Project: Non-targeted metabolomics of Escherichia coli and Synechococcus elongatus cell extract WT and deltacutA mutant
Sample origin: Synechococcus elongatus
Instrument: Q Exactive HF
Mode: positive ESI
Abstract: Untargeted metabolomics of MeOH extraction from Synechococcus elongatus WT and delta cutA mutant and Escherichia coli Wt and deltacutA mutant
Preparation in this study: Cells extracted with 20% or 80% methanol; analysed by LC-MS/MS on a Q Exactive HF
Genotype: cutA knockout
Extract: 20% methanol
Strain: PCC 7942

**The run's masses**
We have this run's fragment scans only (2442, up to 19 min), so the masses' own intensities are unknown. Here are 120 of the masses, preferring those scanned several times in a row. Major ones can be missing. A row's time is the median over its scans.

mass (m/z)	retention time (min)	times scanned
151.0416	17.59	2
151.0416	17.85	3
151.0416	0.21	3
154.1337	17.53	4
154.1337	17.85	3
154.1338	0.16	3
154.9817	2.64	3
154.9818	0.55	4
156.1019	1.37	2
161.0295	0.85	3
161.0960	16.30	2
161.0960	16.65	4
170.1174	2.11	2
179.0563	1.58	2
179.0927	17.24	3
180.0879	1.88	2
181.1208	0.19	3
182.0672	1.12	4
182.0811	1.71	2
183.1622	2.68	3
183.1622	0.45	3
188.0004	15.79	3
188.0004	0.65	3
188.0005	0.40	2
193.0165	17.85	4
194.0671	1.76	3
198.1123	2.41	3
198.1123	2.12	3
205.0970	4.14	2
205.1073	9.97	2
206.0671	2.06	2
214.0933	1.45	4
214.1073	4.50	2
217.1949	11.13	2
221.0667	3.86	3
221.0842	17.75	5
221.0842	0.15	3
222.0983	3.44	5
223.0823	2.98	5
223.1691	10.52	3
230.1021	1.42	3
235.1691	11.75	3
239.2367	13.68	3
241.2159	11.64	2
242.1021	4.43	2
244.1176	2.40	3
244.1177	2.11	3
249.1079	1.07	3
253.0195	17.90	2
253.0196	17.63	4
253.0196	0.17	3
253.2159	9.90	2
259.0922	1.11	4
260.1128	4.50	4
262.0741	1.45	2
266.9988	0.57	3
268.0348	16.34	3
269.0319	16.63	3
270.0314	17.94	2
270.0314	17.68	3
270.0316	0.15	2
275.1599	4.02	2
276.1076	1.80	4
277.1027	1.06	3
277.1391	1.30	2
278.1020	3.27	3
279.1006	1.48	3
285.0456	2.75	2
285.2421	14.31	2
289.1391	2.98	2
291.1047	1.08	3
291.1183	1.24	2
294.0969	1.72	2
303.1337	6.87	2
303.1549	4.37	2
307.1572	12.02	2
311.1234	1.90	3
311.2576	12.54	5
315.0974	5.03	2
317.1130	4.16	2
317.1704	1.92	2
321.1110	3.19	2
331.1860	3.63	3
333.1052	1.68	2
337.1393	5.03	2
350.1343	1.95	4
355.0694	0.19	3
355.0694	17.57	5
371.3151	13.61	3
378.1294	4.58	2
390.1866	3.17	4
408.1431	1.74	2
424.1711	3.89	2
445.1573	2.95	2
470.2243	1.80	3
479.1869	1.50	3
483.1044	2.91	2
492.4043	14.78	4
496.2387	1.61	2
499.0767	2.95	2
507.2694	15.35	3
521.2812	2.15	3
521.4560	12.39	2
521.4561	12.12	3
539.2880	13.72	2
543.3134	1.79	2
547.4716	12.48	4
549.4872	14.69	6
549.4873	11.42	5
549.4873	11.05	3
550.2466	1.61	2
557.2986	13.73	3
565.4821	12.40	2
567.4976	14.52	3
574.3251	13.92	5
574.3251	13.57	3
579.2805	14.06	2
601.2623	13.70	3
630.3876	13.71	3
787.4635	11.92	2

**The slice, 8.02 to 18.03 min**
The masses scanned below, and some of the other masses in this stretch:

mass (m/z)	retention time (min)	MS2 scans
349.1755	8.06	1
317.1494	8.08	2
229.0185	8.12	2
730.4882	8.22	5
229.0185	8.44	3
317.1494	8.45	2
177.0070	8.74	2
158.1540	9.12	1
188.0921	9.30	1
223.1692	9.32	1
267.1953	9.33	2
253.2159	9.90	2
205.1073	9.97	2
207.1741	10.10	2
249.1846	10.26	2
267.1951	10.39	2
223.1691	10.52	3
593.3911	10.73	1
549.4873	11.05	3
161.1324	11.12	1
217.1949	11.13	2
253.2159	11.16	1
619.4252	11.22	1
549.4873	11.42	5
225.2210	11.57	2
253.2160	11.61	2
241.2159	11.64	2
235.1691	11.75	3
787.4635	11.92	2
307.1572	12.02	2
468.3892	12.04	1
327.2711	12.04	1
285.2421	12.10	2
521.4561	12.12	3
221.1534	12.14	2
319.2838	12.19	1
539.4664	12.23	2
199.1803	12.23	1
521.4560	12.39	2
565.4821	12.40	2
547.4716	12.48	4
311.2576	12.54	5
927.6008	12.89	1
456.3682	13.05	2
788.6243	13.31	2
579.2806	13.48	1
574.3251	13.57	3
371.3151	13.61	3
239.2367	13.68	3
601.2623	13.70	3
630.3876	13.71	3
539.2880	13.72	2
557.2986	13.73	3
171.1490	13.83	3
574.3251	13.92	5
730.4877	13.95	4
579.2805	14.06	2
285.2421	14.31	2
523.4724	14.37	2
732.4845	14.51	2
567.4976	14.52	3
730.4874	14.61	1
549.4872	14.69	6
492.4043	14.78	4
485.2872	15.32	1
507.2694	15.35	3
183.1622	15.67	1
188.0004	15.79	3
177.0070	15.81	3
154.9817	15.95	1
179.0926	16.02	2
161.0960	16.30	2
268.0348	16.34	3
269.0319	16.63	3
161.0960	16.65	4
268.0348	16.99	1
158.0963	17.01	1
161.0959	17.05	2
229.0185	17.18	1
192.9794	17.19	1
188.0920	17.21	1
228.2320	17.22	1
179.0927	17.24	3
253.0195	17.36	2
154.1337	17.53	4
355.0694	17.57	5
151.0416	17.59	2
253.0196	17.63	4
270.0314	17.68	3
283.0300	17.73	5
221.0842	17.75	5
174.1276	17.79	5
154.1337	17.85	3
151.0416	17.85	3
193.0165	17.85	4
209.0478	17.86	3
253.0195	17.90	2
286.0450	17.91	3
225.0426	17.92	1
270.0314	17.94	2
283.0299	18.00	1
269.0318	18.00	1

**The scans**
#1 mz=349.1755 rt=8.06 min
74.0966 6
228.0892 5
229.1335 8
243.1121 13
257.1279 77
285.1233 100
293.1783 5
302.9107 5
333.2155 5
Ion C18H25N2O5+, likely [M+H]+ of C18H24N2O5; structure open.
Peak assignments: 285.1233: C16H17N2O3+; 257.1279: C15H17N2O2+ (C3H8O3 lost); 243.1121: C14H15N2O2+; 229.1335: C14H17N2O+; 74.0966: C4H12N+

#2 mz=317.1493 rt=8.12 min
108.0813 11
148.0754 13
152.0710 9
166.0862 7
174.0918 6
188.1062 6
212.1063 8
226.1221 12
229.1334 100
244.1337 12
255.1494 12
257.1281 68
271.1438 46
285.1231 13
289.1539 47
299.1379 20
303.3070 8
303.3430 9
Ion C17H21N2O4+, likely [M+H]+ of C17H20N2O4; structure open. Class: Tetrapyrroles and derivatives.
Peak assignments: 289.1539: C16H21N2O3+ (CO lost); 285.1231: C16H17N2O3+ (CH4O lost); 271.1438: C16H19N2O2+ (CH2O2 lost); 257.1281: C15H17N2O2+ (C2H4O2 lost); 255.1494: C16H19N2O+ (CH2O3 lost); 244.1337: C15H18NO2+ (C2H3NO2 lost); 229.1334: C14H17N2O+ (C3H4O3 lost); 226.1221: C15H16NO+ (C2H5NO3 lost); 212.1063: C14H14NO+; 188.1062: C12H14NO+; 174.0918: C11H12NO+; 166.0862: C9H12NO2+; 152.0710: C8H10NO2+; 148.0754: C9H10NO+; 108.0813: C7H10N+
Possible structures for C17H20N2O4 [M+H]+ (probability): CCC1=C(C)C(=O)NC1=Cc1[nH]c(C=O)c(CCC(=O)O)c1C (in silico) (0.11); CCC1=C(C)C(=Cc2[nH]c(C=O)c(CCC(=O)O)c2C)NC1=O (in silico) (0.05); other (0.84)

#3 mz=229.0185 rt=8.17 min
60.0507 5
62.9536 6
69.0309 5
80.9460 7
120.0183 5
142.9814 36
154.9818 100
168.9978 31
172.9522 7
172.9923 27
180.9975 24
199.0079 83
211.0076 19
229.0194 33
Mass differences fit H2O to 211.0076, CH2O to 199.0079, C2H4O2 to 168.9978.

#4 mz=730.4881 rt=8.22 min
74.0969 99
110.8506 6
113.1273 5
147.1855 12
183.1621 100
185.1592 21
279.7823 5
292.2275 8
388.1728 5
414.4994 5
Small ions: 74.0969 C4H12N+. Formula candidates: C42H68NO9+ 0.46.

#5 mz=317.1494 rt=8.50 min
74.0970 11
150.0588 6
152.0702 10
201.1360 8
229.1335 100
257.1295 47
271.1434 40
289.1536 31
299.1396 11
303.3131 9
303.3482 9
Ion C17H21N2O4+, likely [M+H]+ of C17H20N2O4; structure open. Class: Tetrapyrroles and derivatives.
Peak assignments: 299.1396: C17H19N2O3+ (H2O lost); 271.1434: C16H19N2O2+ (CH2O2 lost); 257.1295: C15H17N2O2+ (C2H4O2 lost); 229.1335: C14H17N2O+ (C3H4O3 lost); 152.0702: C8H10NO2+; 74.0970: C4H12N+
Possible structures for C17H20N2O4 [M+H]+ (probability): CCC1=C(C)C(=O)NC1=Cc1[nH]c(C=O)c(CCC(=O)O)c1C (in silico) (0.11); CCC1=C(C)C(=Cc2[nH]c(C=O)c(CCC(=O)O)c2C)NC1=O (in silico) (0.05); other (0.84)

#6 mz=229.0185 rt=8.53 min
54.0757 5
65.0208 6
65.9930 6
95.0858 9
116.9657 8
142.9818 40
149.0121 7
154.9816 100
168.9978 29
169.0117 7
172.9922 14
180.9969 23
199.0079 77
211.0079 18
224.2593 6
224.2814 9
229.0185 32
Mass differences fit H2O to 211.0079, CH2O to 199.0079, C2H4O2 to 168.9978.

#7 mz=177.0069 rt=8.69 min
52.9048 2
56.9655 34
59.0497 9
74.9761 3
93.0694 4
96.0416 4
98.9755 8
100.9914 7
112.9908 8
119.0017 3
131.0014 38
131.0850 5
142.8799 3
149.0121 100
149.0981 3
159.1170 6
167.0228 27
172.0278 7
Likely calcium adduct ion: CaC4H9O5+.

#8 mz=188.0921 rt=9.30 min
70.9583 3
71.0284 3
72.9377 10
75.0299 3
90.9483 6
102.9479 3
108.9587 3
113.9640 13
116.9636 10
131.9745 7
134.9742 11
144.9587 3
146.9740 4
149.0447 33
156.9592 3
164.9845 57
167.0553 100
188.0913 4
Reads as siloxane background ion.

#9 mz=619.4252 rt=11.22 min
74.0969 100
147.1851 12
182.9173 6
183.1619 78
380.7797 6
Small ions: 74.0969 C4H12N+. Formula candidates: C42H55N2O2+ 0.49.

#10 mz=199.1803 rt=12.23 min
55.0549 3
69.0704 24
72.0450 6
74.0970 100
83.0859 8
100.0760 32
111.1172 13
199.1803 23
Ion C11H23N2O+, likely [M+H]+ of C11H22N2O; structure open.
Peak assignments: 199.1803: C11H23N2O+ precursor; 111.1172: C8H15+ (C3H8N2O lost); 100.0760: C5H10NO+ (C6H13N lost); 83.0859: C6H11+; 74.0970: C4H12N+; 72.0450: C3H6NO+; 69.0704: C5H9+
Possible structures for C11H22N2O [M+H]+ (probability): 3-cyclohexyl-1,1-diethylurea, CCN(CC)C(=O)NC1CCCCC1 (0.30); other (0.70)

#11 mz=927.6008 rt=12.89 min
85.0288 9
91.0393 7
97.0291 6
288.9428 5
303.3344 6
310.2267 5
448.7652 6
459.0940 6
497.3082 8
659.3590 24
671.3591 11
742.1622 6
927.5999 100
Small ions: 91.0393 C3H7O3+, 85.0288 C4H5O2+.

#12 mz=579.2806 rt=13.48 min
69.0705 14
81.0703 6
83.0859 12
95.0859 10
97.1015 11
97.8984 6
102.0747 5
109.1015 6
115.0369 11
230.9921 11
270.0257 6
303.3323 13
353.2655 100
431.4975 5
Tentatively the lipid SQMG 16:0 (C25H48O11S, [M+Na]+).
Peak assignments: 353.2655: C19H38NaO4+; 115.0369: C3H8NaO3+; 109.1015: C8H13+; 97.1015: C7H13+; 95.0859: C7H11+; 83.0859: C6H11+; 81.0703: C6H9+; 69.0705: C5H9+

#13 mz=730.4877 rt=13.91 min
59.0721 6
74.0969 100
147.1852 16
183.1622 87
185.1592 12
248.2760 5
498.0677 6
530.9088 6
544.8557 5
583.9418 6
Small ions: 74.0969 C4H12N+. Formula candidates: C42H68NO9+ 0.45.

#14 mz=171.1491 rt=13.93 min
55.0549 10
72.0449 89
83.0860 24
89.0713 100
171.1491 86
Ion C9H19N2O+, likely [M+H]+ of C9H18N2O; structure open.
Peak assignments: 171.1491: C9H19N2O+ precursor; 89.0713: C3H9N2O+ (C6H10 lost); 83.0860: C6H11+ (C3H8N2O lost); 72.0449: C3H6NO+ (C6H13N lost); 55.0549: C4H7+
Possible structures for C9H18N2O [M+H]+ (probability): 3-Cyclohexyl-1,1-dimethylurea, CN(C)C(=O)NC1CCCCC1 (0.28); other (0.72)

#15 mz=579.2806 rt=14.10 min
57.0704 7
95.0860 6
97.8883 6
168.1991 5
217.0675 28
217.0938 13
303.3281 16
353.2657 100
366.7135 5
Tentatively the lipid SQMG 16:0 (C25H48O11S, [M+Na]+). A better scan would help confirm this.
Peak assignments: 353.2657: C19H38NaO4+; 95.0860: C7H11+; 57.0704: C4H9+

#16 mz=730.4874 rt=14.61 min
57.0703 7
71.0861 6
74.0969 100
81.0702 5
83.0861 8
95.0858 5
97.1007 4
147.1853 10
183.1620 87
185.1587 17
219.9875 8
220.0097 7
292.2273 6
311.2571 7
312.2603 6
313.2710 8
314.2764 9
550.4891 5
Small ions: 95.0858 C7H11+, 81.0702 C6H9+, 74.0969 C4H12N+, 57.0703 C4H9+.

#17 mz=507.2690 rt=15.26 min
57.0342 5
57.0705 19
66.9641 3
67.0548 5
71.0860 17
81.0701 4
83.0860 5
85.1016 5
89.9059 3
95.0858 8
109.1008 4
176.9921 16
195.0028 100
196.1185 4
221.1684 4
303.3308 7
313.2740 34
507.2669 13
Likely the lipid LPG 16:0 (C22H45O9P, [M+Na]+).
Peak assignments: 507.2669: C22H45NaO9P+ precursor; 313.2740: C19H37O3+; 195.0028: C3H9NaO6P+; 176.9921: C3H7NaO5P+; 109.1008: C8H13+; 95.0858: C7H11+; 85.1016: C6H13+; 83.0860: C6H11+; 81.0701: C6H9+; 71.0860: C5H11+; 67.0548: C5H7+; 57.0705: C4H9+; 57.0342: C3H5O+

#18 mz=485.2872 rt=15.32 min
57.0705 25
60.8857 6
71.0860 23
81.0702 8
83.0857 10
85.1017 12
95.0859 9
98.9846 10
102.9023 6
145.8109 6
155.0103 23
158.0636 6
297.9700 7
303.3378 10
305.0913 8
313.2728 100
Appears at about the same time as scan 17, and together they fit one molecule, C22H45O9P, as [M+Na]+ there and [M+H]+ here. The ion is then C22H46O9P+.

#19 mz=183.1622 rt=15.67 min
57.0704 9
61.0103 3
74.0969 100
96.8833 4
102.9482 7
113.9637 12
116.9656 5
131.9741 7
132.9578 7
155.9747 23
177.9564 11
Small ions: 74.0969 C4H12N+.

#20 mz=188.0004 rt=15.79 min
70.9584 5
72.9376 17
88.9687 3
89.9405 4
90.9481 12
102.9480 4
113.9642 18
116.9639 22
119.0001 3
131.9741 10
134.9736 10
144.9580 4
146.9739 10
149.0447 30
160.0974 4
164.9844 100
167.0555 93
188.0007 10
Reads as inorganic or metal-containing ion.

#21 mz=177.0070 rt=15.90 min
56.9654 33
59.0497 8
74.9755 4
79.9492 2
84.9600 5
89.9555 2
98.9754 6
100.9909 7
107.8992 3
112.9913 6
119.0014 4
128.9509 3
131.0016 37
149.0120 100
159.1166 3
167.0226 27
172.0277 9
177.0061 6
Likely calcium adduct ion: CaC4H9O5+.

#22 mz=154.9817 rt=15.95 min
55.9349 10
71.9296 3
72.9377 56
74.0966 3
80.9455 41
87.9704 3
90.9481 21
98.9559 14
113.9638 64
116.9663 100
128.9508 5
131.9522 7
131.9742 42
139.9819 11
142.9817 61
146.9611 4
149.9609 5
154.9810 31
Reads as inorganic or metal-containing ion.

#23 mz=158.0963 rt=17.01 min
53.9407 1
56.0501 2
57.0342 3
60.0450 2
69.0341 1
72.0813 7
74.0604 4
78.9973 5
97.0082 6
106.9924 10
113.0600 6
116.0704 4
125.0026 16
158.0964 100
Tentative composition C11H12N+. Possibly formed in the source.

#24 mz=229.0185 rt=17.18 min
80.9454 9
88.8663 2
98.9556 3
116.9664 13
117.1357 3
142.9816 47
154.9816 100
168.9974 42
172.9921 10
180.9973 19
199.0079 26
Mass differences fit CH2O to 199.0079, C2H4O2 to 168.9974.

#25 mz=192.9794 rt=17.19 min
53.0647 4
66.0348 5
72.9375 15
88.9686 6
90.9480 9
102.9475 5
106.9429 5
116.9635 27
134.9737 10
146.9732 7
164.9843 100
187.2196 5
Reads as inorganic or metal-containing ion.

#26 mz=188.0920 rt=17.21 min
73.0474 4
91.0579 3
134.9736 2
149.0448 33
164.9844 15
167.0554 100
Reads as siloxane background ion.

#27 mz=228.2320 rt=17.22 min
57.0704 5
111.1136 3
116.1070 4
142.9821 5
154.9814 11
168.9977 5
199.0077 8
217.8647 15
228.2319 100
Small ions: 116.1070 C6H14NO+, 57.0704 C4H9+.

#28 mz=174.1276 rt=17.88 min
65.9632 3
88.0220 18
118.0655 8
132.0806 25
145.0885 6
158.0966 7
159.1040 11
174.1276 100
Likely 2,2,4-Trimethyl-1,2-dihydroquinoline, CC1=CC(C)(C)Nc2ccccc21 (C12H15N, [M+H]+).
Peak assignments: 174.1276: C12H16N+ precursor; 159.1040: C11H13N+•; 158.0966: C11H12N+ (CH4 lost); 145.0885: C10H11N+•; 132.0806: C9H10N+ (C3H6 lost); 118.0655: C8H8N+ (C4H8 lost)
Possible structures for C12H15N [M+H]+ (probability): 2,2,4-Trimethyl-1,2-dihydroquinoline, CC1=CC(C)(C)Nc2ccccc21 (0.83); other (0.17)

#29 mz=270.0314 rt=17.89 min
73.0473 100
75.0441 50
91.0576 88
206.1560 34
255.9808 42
Likely aluminium adduct ion: AlC7H14NO6Cl+.

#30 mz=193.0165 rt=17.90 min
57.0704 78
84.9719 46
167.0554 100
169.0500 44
Reads as siloxane background ion. A better scan would help confirm this.

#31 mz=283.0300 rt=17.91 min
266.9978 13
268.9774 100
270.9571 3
Reads as inorganic or metal-containing ion.

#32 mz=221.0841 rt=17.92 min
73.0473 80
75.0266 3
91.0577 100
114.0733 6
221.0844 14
Reads as metal adduct ion.

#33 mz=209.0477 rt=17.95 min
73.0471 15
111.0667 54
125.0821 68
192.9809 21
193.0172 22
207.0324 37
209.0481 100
Small ions: 111.0667 C4H7N4+.

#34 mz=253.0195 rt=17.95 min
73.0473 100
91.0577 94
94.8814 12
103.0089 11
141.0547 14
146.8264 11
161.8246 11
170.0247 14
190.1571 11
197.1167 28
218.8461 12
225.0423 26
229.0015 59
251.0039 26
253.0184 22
Likely iron adduct ion: FeC7H17O4S+.

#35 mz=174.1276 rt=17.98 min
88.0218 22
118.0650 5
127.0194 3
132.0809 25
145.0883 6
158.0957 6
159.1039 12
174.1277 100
Likely 2,2,4-Trimethyl-1,2-dihydroquinoline, CC1=CC(C)(C)Nc2ccccc21 (C12H15N, [M+H]+).
Peak assignments: 174.1277: C12H16N+ precursor; 159.1039: C11H13N+•; 158.0957: C11H12N+ (CH4 lost); 145.0883: C10H11N+•; 132.0809: C9H10N+ (C3H6 lost); 118.0650: C8H8N+ (C4H8 lost)
Possible structures for C12H15N [M+H]+ (probability): 2,2,4-Trimethyl-1,2-dihydroquinoline, CC1=CC(C)(C)Nc2ccccc21 (0.83); other (0.17)

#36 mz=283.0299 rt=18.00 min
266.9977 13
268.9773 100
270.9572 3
Reads as inorganic or metal-containing ion.

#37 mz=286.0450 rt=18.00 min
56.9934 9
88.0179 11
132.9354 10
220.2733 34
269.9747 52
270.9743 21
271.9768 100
Reads as inorganic or metal-containing ion. A better scan would help confirm this.

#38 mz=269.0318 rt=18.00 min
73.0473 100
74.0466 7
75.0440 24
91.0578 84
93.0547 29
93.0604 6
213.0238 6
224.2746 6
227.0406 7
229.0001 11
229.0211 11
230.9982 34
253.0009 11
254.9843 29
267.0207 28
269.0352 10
Small ions: 93.0547 C3H9O3+, 75.0440 C3H7O2+.

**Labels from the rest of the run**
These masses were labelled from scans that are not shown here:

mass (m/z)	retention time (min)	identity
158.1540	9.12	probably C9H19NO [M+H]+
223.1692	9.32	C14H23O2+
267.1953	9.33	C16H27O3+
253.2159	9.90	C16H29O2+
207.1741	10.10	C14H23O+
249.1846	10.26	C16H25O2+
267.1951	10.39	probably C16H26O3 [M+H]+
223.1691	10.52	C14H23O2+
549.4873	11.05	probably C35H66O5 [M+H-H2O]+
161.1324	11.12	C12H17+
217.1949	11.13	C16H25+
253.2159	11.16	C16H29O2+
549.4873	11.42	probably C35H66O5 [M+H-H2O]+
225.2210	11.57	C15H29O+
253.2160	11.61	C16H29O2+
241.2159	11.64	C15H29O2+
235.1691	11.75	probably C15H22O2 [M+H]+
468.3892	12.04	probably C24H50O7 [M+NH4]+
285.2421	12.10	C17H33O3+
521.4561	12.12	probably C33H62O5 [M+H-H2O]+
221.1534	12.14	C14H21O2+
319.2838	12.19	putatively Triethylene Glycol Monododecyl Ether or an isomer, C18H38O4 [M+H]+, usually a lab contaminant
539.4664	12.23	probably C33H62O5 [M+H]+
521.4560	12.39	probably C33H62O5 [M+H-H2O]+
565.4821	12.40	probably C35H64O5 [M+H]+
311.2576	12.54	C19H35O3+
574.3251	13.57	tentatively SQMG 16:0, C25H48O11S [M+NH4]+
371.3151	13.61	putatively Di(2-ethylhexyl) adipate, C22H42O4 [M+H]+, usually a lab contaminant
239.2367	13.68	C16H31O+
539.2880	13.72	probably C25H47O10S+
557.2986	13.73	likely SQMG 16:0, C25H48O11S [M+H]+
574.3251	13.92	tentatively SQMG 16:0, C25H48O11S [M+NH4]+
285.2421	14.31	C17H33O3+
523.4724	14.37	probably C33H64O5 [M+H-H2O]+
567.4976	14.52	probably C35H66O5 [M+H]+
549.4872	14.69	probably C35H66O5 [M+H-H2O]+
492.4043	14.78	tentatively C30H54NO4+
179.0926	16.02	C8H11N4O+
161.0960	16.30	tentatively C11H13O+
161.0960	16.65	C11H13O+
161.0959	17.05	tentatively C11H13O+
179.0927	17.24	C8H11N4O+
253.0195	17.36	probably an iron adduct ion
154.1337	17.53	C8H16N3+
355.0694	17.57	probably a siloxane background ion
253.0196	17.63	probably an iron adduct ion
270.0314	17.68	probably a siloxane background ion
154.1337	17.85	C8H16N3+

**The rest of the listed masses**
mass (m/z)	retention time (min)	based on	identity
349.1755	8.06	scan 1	probably C18H24N2O5 [M+H]+
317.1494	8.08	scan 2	probably C17H20N2O4 [M+H]+
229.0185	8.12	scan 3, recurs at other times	unknown (perhaps background, or a peak's tail)
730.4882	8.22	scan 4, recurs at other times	unknown (perhaps background, or a peak's tail)
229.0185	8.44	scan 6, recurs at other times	unknown (perhaps background, or a peak's tail)
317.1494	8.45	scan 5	probably C17H20N2O4 [M+H]+
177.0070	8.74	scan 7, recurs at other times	probably a calcium adduct ion (perhaps background, or a peak's tail)
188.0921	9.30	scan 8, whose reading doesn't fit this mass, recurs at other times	unknown (perhaps background, or a peak's tail)
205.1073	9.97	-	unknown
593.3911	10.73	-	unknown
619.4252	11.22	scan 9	unknown
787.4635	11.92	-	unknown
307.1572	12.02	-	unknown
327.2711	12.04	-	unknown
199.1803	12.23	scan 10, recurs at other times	probably C11H22N2O [M+H]+ (perhaps background, or a peak's tail)
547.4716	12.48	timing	probably [M+H-H2O]+ of the molecule that gives 565.4821 (C35H64O5)
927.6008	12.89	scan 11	unknown
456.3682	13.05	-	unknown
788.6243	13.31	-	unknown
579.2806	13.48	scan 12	tentatively SQMG 16:0, C25H48O11S [M+Na]+
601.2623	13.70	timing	probably [M+2Na-H]+ of the molecule that gives 557.2986 (likely SQMG 16:0)
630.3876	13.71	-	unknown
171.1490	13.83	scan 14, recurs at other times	probably C9H18N2O [M+H]+ (perhaps background, or a peak's tail)
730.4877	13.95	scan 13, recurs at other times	unknown (perhaps background, or a peak's tail)
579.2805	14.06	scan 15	tentatively SQMG 16:0, C25H48O11S [M+Na]+
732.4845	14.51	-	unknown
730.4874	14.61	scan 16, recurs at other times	unknown (perhaps background, or a peak's tail)
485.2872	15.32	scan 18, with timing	probably [M+H]+ of the molecule that gives 507.2694 (likely LPG 16:0)
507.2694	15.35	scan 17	likely LPG 16:0, C22H45O9P [M+Na]+
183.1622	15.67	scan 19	unknown
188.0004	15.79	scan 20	probably an inorganic or metal-containing ion
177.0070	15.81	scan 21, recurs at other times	probably a calcium adduct ion (perhaps background, or a peak's tail)
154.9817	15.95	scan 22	probably an inorganic or metal-containing ion
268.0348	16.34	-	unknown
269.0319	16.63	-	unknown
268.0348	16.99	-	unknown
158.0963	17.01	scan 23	tentatively C11H12N+
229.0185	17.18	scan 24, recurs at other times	unknown (perhaps background, or a peak's tail)
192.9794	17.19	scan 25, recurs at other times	probably an inorganic or metal-containing ion (perhaps background, or a peak's tail)
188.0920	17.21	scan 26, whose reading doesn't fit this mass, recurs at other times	unknown (perhaps background, or a peak's tail)
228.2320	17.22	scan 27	unknown
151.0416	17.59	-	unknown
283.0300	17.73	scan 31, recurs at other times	probably an inorganic or metal-containing ion (perhaps background, or a peak's tail)
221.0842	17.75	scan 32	probably a metal adduct ion
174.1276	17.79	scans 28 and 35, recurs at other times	likely 2,2,4-Trimethyl-1,2-dihydroquinoline, C12H15N [M+H]+, usually a lab contaminant (perhaps background, or a peak's tail)
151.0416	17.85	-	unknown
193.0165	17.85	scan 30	probably a siloxane background ion
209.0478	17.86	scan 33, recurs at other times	unknown (perhaps background, or a peak's tail)
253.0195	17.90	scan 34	probably an iron adduct ion
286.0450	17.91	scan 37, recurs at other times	probably an inorganic or metal-containing ion (perhaps background, or a peak's tail)
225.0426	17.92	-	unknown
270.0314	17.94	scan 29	probably an aluminium adduct ion
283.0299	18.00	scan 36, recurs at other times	probably an inorganic or metal-containing ion (perhaps background, or a peak's tail)
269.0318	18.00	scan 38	unknown

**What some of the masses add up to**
- At 12.40 min, 2 masses probably come from one molecule, C35H64O5: 565.4821 [M+H]+ and 547.4716 [M+H-H2O]+.
- At 13.73 min, 2 masses probably come from one molecule, likely SQMG 16:0 (C25H48O11S): 557.2986 [M+H]+ and 601.2623 [M+2Na-H]+.
- At 15.35 min, 2 masses probably come from one molecule, likely LPG 16:0 (C22H45O9P): 507.2694 [M+Na]+ and 485.2872 [M+H]+.